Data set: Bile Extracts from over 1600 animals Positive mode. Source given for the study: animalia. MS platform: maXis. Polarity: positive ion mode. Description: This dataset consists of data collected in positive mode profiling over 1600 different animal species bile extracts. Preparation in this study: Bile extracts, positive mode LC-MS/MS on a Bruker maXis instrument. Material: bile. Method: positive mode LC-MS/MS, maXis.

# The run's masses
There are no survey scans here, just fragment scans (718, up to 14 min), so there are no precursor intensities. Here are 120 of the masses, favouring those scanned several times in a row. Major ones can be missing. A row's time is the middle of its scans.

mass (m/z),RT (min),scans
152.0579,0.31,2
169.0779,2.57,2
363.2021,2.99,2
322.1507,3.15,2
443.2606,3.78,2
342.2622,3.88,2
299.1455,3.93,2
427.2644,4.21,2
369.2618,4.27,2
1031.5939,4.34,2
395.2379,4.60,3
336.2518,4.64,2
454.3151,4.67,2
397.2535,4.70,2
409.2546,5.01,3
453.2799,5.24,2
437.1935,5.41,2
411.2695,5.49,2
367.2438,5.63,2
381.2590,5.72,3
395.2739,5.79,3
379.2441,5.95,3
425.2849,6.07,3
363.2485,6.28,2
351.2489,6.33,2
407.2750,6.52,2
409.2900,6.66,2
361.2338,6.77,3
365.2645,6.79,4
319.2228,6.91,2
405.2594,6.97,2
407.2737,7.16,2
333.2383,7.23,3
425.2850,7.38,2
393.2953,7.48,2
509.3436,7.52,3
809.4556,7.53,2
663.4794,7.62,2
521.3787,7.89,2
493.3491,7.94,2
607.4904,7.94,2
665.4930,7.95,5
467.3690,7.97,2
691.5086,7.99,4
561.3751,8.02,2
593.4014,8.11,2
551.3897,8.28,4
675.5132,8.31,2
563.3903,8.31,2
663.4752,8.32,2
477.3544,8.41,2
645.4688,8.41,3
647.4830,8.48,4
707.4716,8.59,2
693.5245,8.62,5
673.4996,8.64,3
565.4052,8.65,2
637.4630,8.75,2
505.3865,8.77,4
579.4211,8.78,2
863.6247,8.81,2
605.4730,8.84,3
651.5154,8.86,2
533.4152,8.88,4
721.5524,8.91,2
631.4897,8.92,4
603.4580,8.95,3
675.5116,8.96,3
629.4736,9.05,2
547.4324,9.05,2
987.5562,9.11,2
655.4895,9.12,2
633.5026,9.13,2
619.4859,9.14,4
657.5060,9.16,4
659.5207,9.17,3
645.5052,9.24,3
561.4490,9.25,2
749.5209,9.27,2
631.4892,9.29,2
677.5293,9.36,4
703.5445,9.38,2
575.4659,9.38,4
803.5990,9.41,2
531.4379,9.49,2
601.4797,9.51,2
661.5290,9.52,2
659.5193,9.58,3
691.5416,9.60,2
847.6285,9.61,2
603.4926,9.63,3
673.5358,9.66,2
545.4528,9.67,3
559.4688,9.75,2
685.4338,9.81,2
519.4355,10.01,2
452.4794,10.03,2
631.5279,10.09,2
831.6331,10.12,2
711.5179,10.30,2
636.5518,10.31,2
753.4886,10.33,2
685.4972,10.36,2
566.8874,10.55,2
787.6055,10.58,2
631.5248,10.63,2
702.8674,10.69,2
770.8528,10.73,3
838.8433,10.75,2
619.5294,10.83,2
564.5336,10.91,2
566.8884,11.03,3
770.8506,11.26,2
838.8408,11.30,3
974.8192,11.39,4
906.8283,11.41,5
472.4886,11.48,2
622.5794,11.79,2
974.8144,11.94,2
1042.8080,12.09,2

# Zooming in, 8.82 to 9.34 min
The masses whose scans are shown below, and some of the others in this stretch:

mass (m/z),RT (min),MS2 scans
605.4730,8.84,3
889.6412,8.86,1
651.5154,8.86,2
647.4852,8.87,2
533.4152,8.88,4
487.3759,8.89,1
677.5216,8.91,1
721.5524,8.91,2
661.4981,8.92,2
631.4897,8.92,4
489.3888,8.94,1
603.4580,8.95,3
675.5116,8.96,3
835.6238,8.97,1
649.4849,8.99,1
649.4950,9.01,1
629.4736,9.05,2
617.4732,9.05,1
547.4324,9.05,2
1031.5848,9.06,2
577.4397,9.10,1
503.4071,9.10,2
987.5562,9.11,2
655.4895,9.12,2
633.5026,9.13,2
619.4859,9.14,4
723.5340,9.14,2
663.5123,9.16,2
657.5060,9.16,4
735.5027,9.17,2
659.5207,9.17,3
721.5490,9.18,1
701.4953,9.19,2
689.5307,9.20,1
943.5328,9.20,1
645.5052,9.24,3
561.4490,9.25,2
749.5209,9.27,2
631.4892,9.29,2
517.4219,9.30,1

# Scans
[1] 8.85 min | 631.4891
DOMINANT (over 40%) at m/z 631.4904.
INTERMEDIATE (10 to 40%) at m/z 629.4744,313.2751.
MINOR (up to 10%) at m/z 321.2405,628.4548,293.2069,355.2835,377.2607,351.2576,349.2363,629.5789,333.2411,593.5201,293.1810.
The ion is C37H68NaO6+. This scan alone may not settle the call.

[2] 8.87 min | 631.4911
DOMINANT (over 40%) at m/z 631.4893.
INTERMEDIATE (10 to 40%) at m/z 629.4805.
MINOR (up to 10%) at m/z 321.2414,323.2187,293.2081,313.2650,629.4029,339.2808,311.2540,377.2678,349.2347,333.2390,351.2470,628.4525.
The ion is C37H68NaO6+. This scan alone may not settle the call.

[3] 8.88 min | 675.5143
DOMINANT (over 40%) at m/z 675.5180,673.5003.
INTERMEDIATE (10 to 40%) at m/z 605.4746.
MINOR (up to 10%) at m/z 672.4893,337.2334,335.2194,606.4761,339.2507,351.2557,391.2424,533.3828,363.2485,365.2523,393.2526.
Ion formula probably C39H72NaO7+. This ion alone may not settle the call.

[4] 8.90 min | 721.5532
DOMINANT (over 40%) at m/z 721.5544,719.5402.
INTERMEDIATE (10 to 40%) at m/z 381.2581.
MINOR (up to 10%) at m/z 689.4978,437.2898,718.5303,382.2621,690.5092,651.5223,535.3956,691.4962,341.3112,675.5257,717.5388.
Ion formula probably C38H78N2O8P+. This ion alone may not settle the call.

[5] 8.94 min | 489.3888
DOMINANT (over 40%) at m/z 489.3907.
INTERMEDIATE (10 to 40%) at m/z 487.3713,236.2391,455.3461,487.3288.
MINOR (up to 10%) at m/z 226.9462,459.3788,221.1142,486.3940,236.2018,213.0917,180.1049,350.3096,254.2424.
Ion formula probably C29H54NaO4+. This ion alone may not settle the call.

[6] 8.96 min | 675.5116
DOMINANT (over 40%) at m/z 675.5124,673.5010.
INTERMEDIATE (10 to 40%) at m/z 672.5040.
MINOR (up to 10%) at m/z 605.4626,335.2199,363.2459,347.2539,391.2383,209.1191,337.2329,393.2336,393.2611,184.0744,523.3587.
Ion formula probably C39H72NaO7+. This ion alone may not settle the call.

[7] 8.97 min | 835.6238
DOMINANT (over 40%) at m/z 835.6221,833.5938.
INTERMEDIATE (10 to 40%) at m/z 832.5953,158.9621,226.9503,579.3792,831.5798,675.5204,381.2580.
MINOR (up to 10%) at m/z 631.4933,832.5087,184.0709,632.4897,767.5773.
Ion formula probably C48H88N2O7P+. This ion alone may not settle the call.

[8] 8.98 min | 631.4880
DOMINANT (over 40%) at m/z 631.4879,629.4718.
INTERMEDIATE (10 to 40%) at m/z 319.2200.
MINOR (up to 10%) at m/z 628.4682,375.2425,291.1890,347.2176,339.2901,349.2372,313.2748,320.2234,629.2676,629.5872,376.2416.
The ion is C37H68NaO6+. This scan alone may not settle the call.

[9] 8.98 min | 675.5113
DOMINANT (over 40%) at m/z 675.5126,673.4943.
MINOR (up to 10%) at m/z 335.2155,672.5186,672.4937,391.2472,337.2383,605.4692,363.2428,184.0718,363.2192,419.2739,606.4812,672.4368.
Ion formula probably C39H72NaO7+. This ion alone may not settle the call.

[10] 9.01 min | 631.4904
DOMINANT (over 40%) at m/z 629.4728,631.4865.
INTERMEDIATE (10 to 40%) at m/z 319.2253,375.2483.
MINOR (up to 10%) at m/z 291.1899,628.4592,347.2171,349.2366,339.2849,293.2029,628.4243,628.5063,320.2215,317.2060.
The ion is C37H68NaO6+.

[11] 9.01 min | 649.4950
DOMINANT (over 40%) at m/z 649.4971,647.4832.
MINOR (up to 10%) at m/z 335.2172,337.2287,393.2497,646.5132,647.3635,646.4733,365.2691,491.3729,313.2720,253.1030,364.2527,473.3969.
Ion formula probably C37H70NaO7+. This ion alone may not settle the call.

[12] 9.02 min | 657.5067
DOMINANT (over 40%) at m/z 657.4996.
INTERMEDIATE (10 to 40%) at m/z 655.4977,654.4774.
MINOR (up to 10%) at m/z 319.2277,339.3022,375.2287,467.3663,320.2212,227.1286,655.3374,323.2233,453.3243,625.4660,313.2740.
Ion formula probably C39H70NaO6+. This scan alone may not settle the call.

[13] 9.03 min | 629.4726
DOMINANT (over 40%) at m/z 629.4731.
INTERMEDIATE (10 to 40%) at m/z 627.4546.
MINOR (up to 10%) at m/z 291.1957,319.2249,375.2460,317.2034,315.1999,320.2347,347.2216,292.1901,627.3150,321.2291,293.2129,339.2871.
The ion is C37H66NaO6+. This scan alone may not settle the call.

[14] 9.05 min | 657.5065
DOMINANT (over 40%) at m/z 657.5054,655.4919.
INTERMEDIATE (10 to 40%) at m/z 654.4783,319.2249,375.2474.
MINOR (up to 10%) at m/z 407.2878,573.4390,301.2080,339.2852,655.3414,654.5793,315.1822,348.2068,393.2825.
Ion formula probably C39H70NaO6+. This scan alone may not settle the call.

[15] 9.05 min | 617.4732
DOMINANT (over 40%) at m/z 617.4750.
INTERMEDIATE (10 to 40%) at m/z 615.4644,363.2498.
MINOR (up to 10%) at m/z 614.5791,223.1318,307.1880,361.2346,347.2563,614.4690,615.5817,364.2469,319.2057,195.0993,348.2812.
Ion formula probably C38H65O6+. This ion alone may not settle the call.

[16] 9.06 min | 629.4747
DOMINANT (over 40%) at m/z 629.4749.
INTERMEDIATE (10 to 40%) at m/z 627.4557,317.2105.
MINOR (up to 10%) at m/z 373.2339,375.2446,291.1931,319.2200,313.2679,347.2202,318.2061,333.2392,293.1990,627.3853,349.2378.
The ion is C37H66NaO6+. This scan alone may not settle the call.

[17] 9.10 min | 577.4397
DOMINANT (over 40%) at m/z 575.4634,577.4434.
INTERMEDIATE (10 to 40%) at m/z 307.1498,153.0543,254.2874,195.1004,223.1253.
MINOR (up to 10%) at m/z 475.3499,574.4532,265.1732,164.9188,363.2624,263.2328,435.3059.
Ion formula probably C35H61O6+. This scan alone may not settle the call.

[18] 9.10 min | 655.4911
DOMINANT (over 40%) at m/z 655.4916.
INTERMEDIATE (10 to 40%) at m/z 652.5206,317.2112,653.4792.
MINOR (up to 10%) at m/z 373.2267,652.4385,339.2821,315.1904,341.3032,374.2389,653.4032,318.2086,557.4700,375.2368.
The ion is C39H68NaO6+. This ion alone may not settle the call.

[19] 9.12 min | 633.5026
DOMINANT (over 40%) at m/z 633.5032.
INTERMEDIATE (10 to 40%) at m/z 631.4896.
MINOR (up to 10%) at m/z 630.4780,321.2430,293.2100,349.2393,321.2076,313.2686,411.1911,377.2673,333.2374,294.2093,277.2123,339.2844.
Ion formula probably C37H70NaO6+.

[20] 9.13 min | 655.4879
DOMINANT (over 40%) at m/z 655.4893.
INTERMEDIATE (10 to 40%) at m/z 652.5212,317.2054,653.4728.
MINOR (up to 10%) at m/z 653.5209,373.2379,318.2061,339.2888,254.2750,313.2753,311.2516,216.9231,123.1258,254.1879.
Ion formula probably C39H68NaO6+. This ion alone may not settle the call.

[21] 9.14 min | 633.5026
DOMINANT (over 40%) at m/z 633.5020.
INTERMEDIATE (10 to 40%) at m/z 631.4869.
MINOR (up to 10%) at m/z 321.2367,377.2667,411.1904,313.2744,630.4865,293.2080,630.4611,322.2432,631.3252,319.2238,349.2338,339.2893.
Ion formula probably C37H70NaO6+.

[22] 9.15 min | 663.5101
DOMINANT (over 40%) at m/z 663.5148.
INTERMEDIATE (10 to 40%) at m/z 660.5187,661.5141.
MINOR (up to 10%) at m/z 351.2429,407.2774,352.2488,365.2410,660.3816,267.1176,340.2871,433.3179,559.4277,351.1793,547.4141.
Ion formula probably C38H72NaO7+. This scan alone may not settle the call.

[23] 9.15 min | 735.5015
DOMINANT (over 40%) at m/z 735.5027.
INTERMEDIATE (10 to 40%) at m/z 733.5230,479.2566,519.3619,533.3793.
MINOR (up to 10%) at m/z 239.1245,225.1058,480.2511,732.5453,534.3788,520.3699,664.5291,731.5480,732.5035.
Ion formula probably C42H72O8P+. This ion alone may not settle the call.

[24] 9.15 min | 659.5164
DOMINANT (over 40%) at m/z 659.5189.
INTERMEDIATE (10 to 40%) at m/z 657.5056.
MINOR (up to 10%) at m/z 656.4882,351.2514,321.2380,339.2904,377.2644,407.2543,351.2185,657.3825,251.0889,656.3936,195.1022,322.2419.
The ion is C39H72NaO6+. This scan alone may not settle the call.

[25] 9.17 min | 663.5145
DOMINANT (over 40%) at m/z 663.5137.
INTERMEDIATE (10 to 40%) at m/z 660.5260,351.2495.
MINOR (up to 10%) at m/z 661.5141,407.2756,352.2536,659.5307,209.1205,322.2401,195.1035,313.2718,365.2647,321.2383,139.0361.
Ion formula probably C38H72NaO7+. This scan alone may not settle the call.

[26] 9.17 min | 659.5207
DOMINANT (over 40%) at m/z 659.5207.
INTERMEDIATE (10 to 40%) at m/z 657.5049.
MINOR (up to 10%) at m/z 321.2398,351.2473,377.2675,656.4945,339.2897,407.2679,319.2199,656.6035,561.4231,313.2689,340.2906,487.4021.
The ion is C39H72NaO6+. This scan alone may not settle the call.

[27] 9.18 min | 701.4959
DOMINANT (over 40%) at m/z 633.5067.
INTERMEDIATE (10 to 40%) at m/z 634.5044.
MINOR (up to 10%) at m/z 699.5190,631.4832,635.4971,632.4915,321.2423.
Ion formula probably C40H70NaO8+. This ion alone may not settle the call. Estimated probability 0.56.

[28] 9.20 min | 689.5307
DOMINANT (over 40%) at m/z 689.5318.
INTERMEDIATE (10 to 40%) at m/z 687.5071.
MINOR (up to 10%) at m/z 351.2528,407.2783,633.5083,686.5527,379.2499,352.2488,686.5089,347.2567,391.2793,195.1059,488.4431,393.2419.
The ion is C40H74NaO7+. This scan alone may not settle the call.

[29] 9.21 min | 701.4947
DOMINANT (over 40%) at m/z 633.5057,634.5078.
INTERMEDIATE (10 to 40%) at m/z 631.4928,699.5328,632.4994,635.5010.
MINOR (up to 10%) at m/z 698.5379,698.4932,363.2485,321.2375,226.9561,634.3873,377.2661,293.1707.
Ion formula probably C40H70NaO8+. This ion alone may not settle the call. Estimated probability 0.53.
Annotated peaks: m/z 321.2375 C18H34NaO3+; m/z 363.2485 C20H36NaO4+

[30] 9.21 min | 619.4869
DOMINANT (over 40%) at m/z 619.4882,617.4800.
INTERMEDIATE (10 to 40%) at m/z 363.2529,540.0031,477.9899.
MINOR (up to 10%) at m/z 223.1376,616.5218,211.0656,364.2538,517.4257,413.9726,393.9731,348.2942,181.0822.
Ion formula probably C38H67O6+. This scan alone may not settle the call.

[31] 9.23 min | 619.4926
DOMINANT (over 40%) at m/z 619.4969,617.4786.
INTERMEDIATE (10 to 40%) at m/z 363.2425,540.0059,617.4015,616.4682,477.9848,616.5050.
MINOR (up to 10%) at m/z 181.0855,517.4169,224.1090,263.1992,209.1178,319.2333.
Ion formula probably C38H67O6+. This scan alone may not settle the call.

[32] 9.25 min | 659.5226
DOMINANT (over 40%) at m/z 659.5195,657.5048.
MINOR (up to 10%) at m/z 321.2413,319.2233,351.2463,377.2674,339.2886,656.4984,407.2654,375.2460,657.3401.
The ion is C39H72NaO6+.

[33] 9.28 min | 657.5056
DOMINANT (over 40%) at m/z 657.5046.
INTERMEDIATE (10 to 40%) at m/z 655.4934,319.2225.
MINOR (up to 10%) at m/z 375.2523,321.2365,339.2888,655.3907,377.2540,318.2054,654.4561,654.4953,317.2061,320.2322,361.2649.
Ion formula probably C39H70NaO6+. This scan alone may not settle the call. Estimated probability 0.81.
Annotated peaks: m/z 317.2061 C18H30NaO3+; m/z 319.2225 C18H32NaO3+; m/z 321.2365 C18H34NaO3+; m/z 657.5046 C39H70NaO6+ (precursor)

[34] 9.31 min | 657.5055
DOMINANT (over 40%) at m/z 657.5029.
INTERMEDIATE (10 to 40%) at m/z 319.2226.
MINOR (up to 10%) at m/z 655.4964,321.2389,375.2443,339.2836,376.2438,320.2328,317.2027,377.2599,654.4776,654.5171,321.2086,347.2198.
Ion formula probably C39H70NaO6+. This scan alone may not settle the call. Estimated probability 0.81.
Annotated peaks: m/z 319.2226 C18H32NaO3+; m/z 321.2086 C19H29O4+; m/z 339.2836 C19H40NaO3+; m/z 657.5029 C39H70NaO6+ (precursor)

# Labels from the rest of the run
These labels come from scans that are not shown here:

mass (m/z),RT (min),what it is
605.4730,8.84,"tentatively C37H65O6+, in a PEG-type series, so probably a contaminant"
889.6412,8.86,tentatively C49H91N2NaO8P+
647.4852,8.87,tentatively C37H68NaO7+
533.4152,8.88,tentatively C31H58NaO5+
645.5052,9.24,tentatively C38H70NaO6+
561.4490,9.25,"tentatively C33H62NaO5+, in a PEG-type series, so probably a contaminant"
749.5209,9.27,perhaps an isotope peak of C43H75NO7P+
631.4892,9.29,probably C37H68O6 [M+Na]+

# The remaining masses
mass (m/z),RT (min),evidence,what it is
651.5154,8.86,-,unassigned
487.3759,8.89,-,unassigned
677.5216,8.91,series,"probably a PEG-type polymer or detergent, one of a series with steps of C2H4O"
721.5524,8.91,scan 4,tentatively C38H78N2O8P+
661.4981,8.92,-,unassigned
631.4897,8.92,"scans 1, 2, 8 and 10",probably C37H68NaO6+
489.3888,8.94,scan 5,tentatively C29H54NaO4+
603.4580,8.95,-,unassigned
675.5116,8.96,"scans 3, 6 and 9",tentatively C39H72NaO7+
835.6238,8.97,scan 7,tentatively C48H88N2O7P+
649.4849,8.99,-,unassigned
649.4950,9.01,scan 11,"tentatively C37H70NaO7+, in a PEG-type series, so probably a contaminant"
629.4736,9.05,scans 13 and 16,probably C37H66NaO6+
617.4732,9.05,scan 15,tentatively C38H65O6+
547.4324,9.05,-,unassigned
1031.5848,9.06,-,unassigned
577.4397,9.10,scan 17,tentatively C35H61O6+
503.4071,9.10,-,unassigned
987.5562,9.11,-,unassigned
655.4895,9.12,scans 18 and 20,probably C39H68NaO6+
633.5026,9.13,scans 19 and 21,"tentatively C37H70NaO6+, in a PEG-type series, so probably a contaminant"
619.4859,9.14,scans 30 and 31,tentatively C38H67O6+
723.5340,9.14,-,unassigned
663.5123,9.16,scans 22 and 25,tentatively C38H72NaO7+
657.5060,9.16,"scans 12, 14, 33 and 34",tentatively C39H70NaO6+
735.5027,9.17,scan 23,tentatively C42H72O8P+
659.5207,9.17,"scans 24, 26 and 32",probably C39H72NaO6+
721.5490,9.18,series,"probably a PEG-type polymer or detergent, one of a series with steps of C2H4O"
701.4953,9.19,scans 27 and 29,tentatively C40H70NaO8+
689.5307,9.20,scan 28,probably C40H74NaO7+
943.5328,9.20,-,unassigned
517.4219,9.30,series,"probably a PEG-type polymer or detergent, one of a series with steps of C2H4O"